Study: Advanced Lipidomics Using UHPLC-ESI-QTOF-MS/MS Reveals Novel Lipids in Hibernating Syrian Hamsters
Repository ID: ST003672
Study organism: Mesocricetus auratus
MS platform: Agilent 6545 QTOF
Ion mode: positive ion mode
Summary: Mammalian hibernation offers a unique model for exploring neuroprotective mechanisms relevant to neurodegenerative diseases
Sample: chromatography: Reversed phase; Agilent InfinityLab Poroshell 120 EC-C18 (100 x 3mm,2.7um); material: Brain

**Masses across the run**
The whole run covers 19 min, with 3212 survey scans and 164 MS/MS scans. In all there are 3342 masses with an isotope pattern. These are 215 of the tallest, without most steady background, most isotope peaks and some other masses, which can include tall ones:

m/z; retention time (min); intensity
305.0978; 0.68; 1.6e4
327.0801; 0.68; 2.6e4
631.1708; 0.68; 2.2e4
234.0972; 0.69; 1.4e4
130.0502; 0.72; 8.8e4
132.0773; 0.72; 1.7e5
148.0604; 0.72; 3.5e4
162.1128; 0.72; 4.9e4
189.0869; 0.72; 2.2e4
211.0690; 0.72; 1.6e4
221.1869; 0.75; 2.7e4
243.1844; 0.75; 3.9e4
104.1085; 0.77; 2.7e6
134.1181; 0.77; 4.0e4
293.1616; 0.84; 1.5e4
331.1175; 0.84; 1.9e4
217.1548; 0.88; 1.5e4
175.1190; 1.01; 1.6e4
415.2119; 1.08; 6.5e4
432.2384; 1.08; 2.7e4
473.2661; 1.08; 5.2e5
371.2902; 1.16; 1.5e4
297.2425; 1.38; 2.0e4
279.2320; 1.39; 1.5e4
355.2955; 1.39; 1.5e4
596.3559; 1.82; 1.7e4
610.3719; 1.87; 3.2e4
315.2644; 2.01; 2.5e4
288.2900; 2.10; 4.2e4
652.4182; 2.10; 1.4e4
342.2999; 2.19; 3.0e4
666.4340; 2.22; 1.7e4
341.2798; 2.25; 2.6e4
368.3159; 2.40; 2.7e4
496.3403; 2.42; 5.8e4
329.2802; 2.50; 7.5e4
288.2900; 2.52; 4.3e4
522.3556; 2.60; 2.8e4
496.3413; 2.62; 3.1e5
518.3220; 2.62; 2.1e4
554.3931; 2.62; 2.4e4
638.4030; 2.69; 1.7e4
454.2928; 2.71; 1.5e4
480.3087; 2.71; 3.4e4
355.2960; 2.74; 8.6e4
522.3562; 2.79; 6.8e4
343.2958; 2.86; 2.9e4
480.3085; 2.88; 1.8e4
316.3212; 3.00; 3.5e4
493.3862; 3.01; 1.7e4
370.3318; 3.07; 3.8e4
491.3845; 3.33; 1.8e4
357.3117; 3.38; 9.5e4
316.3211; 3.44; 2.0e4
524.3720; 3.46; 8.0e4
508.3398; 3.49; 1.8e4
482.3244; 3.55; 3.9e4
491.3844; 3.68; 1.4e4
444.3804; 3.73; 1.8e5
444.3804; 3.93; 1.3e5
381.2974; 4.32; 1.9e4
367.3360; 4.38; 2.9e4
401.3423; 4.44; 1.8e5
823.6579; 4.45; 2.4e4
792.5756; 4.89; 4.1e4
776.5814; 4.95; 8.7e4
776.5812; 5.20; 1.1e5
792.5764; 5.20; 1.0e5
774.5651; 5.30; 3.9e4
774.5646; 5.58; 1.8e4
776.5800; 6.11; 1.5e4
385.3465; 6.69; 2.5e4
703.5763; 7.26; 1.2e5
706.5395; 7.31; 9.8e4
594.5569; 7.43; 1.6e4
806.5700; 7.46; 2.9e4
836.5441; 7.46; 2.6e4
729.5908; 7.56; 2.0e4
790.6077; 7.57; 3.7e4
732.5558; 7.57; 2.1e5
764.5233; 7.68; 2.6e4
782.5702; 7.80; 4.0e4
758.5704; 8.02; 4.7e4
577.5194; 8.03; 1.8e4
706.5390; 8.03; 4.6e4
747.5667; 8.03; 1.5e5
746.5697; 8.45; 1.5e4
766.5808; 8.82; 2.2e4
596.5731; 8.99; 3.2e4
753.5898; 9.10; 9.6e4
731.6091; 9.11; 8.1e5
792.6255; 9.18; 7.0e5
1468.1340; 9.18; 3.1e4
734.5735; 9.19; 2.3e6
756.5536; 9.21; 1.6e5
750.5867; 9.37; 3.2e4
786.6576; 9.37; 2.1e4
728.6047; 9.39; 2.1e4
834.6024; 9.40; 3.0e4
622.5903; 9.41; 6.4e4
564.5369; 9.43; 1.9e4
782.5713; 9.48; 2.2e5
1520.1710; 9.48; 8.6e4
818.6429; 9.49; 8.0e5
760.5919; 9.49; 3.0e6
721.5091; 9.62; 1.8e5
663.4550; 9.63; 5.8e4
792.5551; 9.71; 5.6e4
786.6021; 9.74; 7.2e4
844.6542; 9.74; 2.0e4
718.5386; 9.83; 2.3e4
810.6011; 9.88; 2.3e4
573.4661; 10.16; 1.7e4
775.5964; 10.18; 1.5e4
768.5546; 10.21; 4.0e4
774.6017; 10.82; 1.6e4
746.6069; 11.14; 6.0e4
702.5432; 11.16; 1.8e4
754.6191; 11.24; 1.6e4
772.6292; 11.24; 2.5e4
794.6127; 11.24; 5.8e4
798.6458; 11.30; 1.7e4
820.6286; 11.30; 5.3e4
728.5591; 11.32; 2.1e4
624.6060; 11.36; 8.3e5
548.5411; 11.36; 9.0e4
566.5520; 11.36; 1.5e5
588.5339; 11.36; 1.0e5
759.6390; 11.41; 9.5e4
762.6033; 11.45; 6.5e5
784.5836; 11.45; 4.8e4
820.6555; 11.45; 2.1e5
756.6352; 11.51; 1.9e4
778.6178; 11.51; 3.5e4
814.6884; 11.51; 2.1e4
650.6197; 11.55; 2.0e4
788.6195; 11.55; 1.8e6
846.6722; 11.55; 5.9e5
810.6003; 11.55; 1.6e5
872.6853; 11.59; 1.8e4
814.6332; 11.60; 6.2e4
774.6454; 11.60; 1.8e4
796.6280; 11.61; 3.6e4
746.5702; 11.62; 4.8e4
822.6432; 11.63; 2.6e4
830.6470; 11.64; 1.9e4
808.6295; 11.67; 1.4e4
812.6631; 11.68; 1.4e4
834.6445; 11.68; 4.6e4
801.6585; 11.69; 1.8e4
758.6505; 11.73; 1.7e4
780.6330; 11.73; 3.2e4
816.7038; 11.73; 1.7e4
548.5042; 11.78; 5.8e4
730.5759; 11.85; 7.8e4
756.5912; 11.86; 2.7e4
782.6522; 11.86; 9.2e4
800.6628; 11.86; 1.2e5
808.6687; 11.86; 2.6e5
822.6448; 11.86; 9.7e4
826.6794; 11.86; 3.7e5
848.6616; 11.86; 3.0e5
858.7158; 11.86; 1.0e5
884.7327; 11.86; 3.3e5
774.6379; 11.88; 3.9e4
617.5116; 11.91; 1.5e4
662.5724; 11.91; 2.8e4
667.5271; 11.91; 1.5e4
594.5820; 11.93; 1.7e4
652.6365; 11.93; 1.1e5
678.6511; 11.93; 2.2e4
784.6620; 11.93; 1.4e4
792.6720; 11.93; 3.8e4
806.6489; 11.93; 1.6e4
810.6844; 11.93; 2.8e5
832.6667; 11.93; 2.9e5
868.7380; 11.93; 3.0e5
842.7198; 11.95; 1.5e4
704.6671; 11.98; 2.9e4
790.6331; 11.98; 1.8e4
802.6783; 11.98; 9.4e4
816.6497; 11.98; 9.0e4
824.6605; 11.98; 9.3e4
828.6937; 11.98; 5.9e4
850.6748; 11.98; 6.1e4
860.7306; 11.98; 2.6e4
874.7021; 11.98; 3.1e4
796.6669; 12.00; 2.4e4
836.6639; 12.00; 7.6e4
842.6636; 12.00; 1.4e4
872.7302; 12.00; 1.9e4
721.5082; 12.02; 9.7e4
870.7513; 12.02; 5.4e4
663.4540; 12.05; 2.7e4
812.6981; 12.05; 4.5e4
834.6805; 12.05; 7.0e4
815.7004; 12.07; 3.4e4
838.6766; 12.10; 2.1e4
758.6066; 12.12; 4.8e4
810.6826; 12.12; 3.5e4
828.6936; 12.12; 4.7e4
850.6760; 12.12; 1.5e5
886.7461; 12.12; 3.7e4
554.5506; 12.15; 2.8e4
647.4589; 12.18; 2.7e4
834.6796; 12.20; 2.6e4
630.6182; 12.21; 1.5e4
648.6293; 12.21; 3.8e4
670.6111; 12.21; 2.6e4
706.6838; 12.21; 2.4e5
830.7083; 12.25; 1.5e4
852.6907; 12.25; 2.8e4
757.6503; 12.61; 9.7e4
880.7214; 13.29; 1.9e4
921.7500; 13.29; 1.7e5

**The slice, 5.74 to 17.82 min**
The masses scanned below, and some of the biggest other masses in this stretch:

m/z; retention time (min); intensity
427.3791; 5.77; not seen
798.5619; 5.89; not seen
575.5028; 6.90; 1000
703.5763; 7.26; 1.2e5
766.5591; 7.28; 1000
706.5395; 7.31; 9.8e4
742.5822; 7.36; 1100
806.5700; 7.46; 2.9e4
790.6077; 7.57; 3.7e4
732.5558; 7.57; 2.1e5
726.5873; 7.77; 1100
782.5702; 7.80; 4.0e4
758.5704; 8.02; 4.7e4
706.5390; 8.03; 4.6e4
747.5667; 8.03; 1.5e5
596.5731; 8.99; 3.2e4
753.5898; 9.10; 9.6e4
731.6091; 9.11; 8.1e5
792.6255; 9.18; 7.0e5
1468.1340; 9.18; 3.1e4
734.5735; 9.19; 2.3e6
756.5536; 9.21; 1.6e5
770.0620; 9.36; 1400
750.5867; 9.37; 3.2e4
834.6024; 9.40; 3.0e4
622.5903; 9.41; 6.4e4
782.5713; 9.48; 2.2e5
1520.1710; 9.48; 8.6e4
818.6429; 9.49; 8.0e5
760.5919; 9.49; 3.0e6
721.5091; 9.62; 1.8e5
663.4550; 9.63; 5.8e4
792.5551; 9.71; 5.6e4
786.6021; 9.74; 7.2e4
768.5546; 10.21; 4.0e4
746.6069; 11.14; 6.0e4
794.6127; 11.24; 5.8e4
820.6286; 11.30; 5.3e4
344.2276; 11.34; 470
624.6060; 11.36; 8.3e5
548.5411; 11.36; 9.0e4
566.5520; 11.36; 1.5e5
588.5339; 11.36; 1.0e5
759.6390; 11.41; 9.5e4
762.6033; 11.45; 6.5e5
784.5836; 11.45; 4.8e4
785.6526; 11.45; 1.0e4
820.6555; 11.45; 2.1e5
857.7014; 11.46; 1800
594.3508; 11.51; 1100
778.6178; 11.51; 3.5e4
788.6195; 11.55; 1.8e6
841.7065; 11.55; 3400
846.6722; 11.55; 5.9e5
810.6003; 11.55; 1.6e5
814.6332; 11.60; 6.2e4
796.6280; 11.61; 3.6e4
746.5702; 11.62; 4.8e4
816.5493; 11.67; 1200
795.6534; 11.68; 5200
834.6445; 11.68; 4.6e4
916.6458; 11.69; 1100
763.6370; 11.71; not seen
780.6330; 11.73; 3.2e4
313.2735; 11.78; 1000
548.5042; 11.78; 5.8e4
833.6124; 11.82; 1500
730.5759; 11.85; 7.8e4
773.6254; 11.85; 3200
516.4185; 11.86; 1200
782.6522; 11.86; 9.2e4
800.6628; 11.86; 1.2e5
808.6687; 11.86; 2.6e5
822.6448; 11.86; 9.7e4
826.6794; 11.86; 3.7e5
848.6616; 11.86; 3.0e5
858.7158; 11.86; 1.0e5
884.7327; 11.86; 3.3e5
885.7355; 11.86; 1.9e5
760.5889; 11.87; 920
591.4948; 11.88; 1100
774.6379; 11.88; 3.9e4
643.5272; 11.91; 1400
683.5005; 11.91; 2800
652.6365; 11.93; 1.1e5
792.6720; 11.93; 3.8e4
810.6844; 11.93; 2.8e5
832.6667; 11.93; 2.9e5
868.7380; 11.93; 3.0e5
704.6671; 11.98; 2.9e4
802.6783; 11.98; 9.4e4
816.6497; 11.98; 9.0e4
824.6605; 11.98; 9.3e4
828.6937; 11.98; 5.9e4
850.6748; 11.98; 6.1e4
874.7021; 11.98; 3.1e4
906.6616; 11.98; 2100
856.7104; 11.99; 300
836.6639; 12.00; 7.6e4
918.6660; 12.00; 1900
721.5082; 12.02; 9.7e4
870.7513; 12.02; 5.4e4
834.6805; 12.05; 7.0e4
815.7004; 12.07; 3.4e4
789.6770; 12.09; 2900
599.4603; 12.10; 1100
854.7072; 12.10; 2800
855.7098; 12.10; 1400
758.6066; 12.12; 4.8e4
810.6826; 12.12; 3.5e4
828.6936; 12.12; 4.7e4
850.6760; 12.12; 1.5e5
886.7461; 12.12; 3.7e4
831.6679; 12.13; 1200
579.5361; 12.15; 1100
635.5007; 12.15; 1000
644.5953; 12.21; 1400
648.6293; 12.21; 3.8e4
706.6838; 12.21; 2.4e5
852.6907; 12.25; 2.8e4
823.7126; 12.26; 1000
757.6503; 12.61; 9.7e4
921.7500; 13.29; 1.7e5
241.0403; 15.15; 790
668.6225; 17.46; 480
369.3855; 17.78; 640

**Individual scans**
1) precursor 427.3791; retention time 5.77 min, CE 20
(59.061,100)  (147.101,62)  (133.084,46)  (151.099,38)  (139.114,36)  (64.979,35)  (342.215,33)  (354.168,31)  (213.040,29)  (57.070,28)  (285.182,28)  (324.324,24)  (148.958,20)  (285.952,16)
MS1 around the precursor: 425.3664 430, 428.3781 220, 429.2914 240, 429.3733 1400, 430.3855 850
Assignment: Small ions: 59.061 C2H7N2+, 57.070 C4H9+.

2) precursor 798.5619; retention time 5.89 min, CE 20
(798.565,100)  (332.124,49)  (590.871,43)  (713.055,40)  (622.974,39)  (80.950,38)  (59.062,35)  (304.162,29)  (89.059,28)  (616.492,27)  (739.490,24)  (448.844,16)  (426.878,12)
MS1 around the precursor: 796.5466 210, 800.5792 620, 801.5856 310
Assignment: Precursor loses C3H9N to 739.490. Small ions: 89.059 C4H9O2+, 59.062 C2H7N2+. Often a marker: 89.059 (polyethylene glycol unit); isomers are possible.

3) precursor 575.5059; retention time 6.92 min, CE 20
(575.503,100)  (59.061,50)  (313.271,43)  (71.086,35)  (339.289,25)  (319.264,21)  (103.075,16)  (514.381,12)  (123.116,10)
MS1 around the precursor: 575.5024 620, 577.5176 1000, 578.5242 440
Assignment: Small ions: 71.086 C5H11+, 59.061 C2H7N2+.

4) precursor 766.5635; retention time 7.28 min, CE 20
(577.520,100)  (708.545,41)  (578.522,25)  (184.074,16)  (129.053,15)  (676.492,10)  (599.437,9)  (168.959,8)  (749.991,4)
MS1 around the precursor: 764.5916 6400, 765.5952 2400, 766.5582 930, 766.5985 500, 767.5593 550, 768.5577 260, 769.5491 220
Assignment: Ion formula probably C40H81NO10P+. (p = 0.81).
Assigned peaks:
  708.545 C38H79NO8P+ loss of C2H2O2
  577.520 C37H69O4+
  129.053 C6H9O3+

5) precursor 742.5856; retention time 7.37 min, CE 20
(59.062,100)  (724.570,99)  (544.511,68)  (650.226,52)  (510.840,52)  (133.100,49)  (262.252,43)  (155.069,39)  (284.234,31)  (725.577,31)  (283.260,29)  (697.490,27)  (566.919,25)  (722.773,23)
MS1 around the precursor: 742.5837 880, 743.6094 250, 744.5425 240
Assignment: Ion formula probably C42H80NO9+. (p = 0.76).
Assigned peaks:
  724.570 C42H78NO8+ loss of H2O
  544.511 C36H66NO2+ loss of C6H14O7
  283.260 C18H35O2+
  262.252 C18H32N+
  155.069 C8H11O3+
  133.100 C10H13+

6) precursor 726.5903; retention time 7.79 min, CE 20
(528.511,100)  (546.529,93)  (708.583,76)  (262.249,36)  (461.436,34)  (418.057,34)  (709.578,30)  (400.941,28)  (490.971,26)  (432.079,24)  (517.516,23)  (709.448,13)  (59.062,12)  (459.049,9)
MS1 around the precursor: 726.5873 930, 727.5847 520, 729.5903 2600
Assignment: Lipid HexCer 36:2;O2 (C42H79NO8, [M+H]+); chains and positions are not fixed. (p = 1.00).
Assigned peaks:
  708.583 C42H78NO7+ loss of H2O
  546.529 C36H68NO2+ loss of C6H12O6
  528.511 C36H66NO+ loss of C6H14O7
  461.436 C31H57O2+

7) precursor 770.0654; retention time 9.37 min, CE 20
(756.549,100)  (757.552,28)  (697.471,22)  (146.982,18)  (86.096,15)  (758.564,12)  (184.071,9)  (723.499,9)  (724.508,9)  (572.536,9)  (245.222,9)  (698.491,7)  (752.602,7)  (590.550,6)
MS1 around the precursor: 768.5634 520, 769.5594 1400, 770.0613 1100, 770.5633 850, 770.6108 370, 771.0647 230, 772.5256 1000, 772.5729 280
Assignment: Small ions: 86.096 C5H12N+. The spectrum may be mixed.

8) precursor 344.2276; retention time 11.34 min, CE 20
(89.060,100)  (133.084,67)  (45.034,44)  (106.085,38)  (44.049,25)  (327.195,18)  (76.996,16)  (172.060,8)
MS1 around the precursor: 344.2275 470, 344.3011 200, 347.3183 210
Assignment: The ion is C14H34NO8+. (p = 0.99).
Assigned peaks:
  172.060 C7H10NO4+
  133.084 C6H13O3+
  89.060 C4H9O2+
  45.034 C2H5O+

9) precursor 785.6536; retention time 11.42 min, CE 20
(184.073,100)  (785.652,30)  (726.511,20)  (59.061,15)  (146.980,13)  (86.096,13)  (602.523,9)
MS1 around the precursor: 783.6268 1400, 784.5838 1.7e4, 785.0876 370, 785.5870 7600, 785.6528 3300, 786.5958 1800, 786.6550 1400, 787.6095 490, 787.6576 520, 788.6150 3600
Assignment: Lipid SM 40:2;O2 (C45H89N2O6P, [M+H]+); chains and positions are not fixed. (p = 0.94).
Assigned peaks:
  785.652 precursor
  602.523 C35H73NO4P+ loss of C10H17NO2
  86.096 C5H12N+
  59.061 C2H7N2+

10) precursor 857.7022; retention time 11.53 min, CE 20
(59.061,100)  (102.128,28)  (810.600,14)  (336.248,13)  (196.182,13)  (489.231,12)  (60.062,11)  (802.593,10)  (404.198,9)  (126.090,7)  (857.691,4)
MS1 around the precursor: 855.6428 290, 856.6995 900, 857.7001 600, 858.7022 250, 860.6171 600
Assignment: Small ions: 102.128 C6H16N+, 59.061 C2H7N2+.

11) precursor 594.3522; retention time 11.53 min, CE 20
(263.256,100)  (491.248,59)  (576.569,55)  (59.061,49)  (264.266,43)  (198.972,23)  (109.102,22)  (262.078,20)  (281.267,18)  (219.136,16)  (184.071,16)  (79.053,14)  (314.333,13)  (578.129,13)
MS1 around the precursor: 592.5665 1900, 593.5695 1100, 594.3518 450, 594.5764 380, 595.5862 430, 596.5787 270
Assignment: Small ions: 109.102 C8H13+, 59.061 C2H7N2+.

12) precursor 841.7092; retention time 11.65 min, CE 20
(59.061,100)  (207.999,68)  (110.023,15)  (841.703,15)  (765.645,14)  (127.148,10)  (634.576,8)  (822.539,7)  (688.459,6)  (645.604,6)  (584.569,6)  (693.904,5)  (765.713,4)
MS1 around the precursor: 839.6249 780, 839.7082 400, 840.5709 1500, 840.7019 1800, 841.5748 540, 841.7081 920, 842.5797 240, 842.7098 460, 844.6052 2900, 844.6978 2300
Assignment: Small ions: 127.148 C9H19+, 59.061 C2H7N2+.

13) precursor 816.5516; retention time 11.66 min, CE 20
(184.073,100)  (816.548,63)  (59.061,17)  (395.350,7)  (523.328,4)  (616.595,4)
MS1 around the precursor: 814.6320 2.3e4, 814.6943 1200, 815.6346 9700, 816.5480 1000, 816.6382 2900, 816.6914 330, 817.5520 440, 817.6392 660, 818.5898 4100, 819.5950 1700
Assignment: Ion formula probably C47H79NO8P+. The spectrum may be mixed.
Assigned peaks:
  816.548 precursor
  395.350 C25H47O3+
  184.073 C5H15NO4P+

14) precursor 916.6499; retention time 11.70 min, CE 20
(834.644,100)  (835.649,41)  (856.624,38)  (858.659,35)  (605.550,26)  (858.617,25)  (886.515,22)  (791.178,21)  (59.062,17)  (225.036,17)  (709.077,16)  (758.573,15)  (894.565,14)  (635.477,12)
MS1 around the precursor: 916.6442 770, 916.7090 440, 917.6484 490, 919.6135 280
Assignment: Precursor loses C2H4O2 to 856.624. Small ions: 59.062 C2H7N2+.

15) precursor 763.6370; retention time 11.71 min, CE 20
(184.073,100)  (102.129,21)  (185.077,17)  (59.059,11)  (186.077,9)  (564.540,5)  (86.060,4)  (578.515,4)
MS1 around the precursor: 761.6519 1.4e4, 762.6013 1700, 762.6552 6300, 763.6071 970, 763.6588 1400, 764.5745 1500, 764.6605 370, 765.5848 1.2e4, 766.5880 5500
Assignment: The ion is C42H88N2O7P+. (p = 0.94).
Assigned peaks:
  184.073 C5H15NO4P+
  102.129 C6H16N+
  86.060 C4H8NO+
  59.059 C2H7N2+

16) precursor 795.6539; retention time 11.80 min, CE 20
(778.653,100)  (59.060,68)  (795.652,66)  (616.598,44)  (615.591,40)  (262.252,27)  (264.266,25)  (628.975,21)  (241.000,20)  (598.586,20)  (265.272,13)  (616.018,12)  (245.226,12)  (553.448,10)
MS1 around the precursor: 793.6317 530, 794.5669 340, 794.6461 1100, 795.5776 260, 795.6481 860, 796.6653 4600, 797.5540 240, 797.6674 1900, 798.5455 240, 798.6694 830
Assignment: Ion formula probably C47H88NO8+. The selected precursor is its M+1 isotope peak.

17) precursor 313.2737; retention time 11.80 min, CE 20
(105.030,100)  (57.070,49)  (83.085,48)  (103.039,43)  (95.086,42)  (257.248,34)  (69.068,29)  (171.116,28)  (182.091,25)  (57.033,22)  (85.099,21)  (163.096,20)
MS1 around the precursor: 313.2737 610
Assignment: Ion formula probably C19H37O3+. (p = 0.73).
Assigned peaks:
  257.248 C16H33O2+ loss of C3H4O
  103.039 C4H7O3+
  95.086 C7H11+
  83.085 C6H11+
  69.068 C5H9+
  57.070 C4H9+
  57.033 C3H5O+

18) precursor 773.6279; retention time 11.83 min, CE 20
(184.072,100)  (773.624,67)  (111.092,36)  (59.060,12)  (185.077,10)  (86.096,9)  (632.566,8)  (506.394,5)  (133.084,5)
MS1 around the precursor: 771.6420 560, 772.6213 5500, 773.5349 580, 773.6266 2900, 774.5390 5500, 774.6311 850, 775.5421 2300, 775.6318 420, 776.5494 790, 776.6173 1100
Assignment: Small ions: 111.092 C6H11N2+, 86.096 C5H12N+, 59.060 C2H7N2+.

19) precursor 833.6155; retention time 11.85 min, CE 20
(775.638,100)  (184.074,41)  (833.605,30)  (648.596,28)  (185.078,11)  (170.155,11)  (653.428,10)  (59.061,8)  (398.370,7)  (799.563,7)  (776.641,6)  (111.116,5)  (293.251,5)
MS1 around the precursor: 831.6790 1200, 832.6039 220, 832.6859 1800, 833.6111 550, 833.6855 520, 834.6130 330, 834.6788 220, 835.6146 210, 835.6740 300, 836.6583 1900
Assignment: Small ions: 170.155 C10H20NO+, 111.116 C8H15+, 59.061 C2H7N2+.

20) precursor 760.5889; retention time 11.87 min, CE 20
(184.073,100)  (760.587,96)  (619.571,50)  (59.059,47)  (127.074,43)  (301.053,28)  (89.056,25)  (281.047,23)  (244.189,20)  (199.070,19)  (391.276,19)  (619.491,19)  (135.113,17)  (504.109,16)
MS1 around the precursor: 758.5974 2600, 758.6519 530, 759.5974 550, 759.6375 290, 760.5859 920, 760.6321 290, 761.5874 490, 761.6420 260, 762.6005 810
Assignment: Ion formula probably C42H83NO8P+. (p = 0.75).
Assigned peaks:
  760.587 precursor
  619.571 C40H75O4+ loss of C2H8NO4P
  244.189 C13H26NO3+
  184.073 C5H15NO4P+
  127.074 C7H11O2+

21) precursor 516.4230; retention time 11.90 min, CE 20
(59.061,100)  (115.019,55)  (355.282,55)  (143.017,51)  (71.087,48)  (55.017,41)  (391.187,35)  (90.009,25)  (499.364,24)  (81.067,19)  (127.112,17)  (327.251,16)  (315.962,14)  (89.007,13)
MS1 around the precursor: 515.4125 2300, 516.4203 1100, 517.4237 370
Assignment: Small ions: 71.087 C5H11+, 59.061 C2H7N2+, 55.017 C3H3O+.

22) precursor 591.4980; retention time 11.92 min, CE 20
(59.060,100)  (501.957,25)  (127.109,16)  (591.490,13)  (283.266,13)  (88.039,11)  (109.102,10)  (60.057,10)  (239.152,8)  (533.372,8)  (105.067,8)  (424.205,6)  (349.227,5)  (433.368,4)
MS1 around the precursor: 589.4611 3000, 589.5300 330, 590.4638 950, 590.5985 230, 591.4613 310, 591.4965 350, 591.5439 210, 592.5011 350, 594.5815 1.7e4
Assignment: Small ions: 109.102 C8H13+, 88.039 C3H6NO2+, 59.060 C2H7N2+. The spectrum may be mixed.

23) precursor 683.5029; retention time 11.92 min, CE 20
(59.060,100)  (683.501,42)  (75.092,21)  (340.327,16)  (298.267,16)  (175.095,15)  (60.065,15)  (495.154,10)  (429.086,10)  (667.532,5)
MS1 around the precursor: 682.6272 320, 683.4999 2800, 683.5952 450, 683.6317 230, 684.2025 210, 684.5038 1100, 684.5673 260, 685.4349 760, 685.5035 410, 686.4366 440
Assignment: The ion is C41H72KO5+. This ion alone may not settle the call. Some main peaks are unassigned, so the spectrum may be mixed.

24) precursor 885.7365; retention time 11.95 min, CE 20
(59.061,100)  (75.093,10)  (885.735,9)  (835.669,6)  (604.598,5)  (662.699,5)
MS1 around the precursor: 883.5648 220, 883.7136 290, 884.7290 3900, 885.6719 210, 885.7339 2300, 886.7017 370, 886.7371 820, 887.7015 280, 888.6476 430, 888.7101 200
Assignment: Small ions: 75.093 C3H11N2+, 59.061 C2H7N2+.

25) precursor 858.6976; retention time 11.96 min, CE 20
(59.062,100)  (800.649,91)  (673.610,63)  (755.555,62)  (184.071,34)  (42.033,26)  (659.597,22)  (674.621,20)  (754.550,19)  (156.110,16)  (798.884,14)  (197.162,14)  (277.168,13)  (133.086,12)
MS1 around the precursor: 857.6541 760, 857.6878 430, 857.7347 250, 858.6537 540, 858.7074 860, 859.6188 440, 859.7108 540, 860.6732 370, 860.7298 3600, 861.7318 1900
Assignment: Small ions: 59.062 C2H7N2+, 42.033 C2H4N+.

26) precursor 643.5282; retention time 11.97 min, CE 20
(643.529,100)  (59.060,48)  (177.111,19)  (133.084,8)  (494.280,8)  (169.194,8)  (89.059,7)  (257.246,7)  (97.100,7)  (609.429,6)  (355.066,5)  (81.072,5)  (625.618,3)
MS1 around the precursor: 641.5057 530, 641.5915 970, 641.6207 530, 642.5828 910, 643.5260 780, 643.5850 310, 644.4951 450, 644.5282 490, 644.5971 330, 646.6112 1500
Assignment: Ion formula probably C39H72NaO5+.

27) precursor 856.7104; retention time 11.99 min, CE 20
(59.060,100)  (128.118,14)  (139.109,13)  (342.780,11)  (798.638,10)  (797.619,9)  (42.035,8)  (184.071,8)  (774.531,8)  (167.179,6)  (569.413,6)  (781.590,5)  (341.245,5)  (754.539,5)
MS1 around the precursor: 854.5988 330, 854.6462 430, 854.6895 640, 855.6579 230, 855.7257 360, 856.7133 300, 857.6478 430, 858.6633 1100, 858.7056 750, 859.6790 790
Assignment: Small ions: 167.179 C12H23+, 59.060 C2H7N2+, 42.035 C2H4N+.

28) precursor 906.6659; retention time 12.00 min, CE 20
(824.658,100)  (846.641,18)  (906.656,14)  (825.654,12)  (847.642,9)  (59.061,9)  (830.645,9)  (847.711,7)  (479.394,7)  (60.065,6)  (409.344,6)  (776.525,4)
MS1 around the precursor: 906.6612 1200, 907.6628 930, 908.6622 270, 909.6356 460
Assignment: Precursor loses C2H4O2 to 846.641. Small ions: 59.061 C2H7N2+.

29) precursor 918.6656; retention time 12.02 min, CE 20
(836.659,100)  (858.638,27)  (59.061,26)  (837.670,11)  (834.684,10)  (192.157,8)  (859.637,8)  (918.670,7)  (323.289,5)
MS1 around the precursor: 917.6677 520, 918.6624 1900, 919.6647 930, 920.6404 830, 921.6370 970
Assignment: Precursor loses C2H4O2 to 858.638. Small ions: 59.061 C2H7N2+.

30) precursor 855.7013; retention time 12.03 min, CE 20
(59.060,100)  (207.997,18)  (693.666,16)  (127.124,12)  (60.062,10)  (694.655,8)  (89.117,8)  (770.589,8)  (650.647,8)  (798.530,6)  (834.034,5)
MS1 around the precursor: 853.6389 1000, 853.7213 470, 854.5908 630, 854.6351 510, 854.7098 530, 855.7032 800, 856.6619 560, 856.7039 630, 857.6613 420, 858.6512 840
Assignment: Small ions: 127.124 C7H15N2+, 59.060 C2H7N2+.

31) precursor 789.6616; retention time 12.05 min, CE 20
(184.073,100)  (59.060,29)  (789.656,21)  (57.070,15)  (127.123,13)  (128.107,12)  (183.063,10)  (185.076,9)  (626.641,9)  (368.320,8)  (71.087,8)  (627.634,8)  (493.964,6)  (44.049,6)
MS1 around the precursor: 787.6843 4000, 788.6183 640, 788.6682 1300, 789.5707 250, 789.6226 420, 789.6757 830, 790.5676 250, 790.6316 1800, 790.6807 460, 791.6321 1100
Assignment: Small ions: 127.123 C7H15N2+, 71.087 C5H11+, 59.060 C2H7N2+, 57.070 C4H9+, 44.049 C2H6N+.

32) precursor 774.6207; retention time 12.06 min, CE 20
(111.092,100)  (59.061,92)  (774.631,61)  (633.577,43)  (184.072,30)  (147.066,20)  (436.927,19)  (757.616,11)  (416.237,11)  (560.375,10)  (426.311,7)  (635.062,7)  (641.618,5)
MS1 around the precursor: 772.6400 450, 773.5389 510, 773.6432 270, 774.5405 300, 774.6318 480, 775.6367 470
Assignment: Small ions: 111.092 C6H11N2+, 59.061 C2H7N2+.

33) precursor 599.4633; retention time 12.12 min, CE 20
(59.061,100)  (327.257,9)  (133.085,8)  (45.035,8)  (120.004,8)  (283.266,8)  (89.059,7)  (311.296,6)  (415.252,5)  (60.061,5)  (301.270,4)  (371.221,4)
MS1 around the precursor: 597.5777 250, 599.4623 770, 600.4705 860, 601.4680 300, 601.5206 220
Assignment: Small ions: 89.059 C4H9O2+, 59.061 C2H7N2+, 45.035 C2H5O+.

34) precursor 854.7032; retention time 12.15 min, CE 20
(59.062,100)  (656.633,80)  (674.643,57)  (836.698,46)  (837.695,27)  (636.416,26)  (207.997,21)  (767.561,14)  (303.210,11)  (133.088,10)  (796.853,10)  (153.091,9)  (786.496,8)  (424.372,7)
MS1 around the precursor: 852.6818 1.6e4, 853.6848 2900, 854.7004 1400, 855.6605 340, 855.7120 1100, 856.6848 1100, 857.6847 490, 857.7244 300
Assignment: Precursor loses H2O to 836.698, C6H12O6 to 674.643. Small ions: 59.062 C2H7N2+.

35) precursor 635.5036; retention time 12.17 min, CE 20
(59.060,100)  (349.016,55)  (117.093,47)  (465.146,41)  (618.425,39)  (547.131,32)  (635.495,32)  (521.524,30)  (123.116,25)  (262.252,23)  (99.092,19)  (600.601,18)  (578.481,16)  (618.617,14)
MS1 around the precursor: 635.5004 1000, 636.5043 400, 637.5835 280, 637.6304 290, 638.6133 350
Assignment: Small ions: 99.092 C5H11N2+, 59.060 C2H7N2+.

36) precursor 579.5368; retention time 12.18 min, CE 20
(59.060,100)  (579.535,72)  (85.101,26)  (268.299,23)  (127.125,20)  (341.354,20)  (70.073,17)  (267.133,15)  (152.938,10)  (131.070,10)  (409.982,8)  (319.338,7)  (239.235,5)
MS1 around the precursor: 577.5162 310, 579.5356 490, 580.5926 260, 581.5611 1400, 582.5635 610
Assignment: Small ions: 127.125 C7H15N2+, 85.101 C6H13+, 59.060 C2H7N2+.

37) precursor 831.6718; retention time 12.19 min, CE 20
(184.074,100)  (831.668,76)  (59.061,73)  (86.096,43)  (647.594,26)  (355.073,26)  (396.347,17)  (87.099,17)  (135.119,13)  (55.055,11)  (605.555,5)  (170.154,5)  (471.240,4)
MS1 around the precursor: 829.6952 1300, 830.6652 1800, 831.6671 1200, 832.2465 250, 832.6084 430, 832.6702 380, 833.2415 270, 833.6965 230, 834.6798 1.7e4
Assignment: Small ions: 86.096 C5H12N+, 59.061 C2H7N2+, 55.055 C4H7+.

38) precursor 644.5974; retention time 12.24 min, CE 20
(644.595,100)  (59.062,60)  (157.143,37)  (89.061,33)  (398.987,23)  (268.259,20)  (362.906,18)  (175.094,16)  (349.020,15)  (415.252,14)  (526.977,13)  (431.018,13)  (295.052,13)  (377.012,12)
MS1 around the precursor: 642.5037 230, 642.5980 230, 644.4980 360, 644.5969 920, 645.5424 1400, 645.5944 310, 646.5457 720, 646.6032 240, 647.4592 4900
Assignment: Small ions: 89.061 C4H9O2+, 59.062 C2H7N2+. Often a marker: 89.061 (polyethylene glycol unit); isomers are possible.

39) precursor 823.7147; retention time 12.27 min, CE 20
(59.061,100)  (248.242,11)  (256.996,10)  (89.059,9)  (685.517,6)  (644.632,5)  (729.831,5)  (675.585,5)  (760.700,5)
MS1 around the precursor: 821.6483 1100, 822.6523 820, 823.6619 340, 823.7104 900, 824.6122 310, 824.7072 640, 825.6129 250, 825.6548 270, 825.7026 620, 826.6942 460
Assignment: Small ions: 89.059 C4H9O2+, 59.061 C2H7N2+.

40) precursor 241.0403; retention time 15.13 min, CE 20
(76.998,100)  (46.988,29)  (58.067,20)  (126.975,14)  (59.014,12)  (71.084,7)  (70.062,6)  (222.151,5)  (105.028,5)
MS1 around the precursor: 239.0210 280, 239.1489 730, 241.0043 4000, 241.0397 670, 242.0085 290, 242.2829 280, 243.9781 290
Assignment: Small ions: 59.014 C2H3O2+. The spectrum may be mixed.

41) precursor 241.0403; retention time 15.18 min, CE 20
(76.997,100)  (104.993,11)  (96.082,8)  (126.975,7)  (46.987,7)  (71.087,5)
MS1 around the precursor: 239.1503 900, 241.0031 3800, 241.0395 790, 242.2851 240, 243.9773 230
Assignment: Candidate ion formulas, none certain: C6H14N2O4PS+ 0.15. The spectrum may be mixed.

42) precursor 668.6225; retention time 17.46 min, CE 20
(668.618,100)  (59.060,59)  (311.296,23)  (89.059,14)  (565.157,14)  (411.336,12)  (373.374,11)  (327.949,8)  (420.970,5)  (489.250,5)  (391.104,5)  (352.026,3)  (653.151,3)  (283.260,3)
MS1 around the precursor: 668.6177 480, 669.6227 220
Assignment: Small ions: 89.059 C4H9O2+, 59.060 C2H7N2+. Often a marker: 89.059 (polyethylene glycol unit); isomers are possible.

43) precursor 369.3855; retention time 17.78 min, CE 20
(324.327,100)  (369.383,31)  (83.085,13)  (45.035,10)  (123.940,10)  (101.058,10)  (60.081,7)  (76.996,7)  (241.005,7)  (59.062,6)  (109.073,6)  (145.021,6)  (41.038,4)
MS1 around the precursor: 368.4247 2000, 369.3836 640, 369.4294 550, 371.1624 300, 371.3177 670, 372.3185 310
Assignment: Candidate ion formulas, none certain: C23H49N2O+ 0.40. Precursor loses C2H7N to 324.327. Small ions: 83.085 C6H11+, 60.081 C3H10N+, 59.062 C2H7N2+, 45.035 C2H5O+.

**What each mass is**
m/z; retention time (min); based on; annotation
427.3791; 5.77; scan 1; unlabelled
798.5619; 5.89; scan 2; unlabelled
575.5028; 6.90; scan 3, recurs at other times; unlabelled (perhaps background, or a peak's tail)
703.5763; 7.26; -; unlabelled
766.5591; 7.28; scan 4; tentatively C40H81NO10P+
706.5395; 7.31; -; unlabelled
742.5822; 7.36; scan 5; tentatively C42H80NO9+
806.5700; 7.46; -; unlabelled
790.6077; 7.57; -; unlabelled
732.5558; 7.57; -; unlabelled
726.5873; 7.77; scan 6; HexCer 36:2;O2, C42H79NO8 [M+H]+
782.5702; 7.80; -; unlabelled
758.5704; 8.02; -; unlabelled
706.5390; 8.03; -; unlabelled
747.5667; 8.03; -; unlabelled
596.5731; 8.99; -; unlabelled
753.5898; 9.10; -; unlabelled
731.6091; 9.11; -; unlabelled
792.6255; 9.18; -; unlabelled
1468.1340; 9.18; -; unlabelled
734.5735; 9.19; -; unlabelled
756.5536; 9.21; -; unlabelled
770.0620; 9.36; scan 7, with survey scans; probably an isotope peak of 769.5608
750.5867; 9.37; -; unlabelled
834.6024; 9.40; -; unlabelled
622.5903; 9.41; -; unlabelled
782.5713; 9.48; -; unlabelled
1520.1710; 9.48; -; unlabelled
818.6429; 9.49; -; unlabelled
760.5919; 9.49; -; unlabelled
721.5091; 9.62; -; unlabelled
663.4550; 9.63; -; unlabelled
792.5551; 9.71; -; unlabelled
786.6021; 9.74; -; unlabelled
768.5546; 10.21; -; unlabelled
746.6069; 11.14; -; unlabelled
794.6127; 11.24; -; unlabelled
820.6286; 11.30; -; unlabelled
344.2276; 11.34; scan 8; C14H34NO8+
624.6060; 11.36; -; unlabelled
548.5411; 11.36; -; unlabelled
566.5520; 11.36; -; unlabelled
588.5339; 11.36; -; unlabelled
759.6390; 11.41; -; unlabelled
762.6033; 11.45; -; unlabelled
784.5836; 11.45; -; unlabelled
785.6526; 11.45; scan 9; SM 40:2;O2, C45H89N2O6P [M+H]+
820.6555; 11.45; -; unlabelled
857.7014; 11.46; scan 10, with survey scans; probably an isotope peak of 856.6977
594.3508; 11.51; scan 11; unlabelled
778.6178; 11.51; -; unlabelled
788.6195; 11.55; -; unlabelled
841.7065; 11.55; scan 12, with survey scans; probably an isotope peak of 840.7035
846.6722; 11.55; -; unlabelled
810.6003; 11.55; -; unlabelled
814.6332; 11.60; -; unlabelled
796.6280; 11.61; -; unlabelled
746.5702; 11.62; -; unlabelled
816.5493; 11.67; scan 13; tentatively C47H79NO8P+ (the spectrum may be mixed)
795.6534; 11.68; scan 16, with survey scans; probably an isotope peak of 794.6502
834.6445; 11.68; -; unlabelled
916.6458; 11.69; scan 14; unlabelled
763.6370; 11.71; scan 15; C42H88N2O7P+ (not in the survey scan, so doubtful)
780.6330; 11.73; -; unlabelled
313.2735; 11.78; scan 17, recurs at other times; tentatively C19H37O3+ (perhaps background, or a peak's tail)
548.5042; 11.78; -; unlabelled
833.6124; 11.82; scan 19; unlabelled
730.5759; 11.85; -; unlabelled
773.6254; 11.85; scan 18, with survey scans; probably an isotope peak of 772.6216
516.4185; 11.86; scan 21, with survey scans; probably an isotope peak of 515.4127
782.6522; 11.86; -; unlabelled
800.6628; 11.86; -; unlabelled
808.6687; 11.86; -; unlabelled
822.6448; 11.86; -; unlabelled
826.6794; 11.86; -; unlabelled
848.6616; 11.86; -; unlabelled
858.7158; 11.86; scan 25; unlabelled
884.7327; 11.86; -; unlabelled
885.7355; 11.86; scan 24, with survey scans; probably an isotope peak of 884.7327
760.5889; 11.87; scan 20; tentatively C42H83NO8P+
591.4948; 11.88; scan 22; unlabelled
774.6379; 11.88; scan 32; unlabelled
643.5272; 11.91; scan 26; tentatively C39H72NaO5+
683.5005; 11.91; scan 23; probably C41H72KO5+ (the spectrum may be mixed)
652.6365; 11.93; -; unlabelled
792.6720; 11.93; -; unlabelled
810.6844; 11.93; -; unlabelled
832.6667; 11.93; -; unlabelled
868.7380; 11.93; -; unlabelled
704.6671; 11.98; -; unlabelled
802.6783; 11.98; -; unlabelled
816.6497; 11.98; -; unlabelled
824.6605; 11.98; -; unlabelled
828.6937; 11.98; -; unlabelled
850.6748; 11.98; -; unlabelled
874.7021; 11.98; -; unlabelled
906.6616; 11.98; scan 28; unlabelled
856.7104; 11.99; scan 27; unlabelled
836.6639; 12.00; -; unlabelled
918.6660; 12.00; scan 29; unlabelled
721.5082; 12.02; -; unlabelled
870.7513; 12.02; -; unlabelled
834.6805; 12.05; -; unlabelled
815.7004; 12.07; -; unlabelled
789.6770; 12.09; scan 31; unlabelled
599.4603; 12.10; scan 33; unlabelled
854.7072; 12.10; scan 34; unlabelled
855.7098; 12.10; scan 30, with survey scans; probably an isotope peak of 854.7072
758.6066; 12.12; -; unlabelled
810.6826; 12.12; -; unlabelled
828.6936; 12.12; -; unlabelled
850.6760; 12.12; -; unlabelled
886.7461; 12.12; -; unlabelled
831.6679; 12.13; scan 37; unlabelled
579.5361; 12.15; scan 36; unlabelled
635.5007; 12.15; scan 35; unlabelled
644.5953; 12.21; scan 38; unlabelled
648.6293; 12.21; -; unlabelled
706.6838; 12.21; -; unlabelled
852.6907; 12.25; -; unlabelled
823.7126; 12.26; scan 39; unlabelled
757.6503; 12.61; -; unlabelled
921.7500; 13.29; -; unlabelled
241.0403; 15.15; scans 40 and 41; unlabelled
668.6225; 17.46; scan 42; unlabelled
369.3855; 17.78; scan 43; unlabelled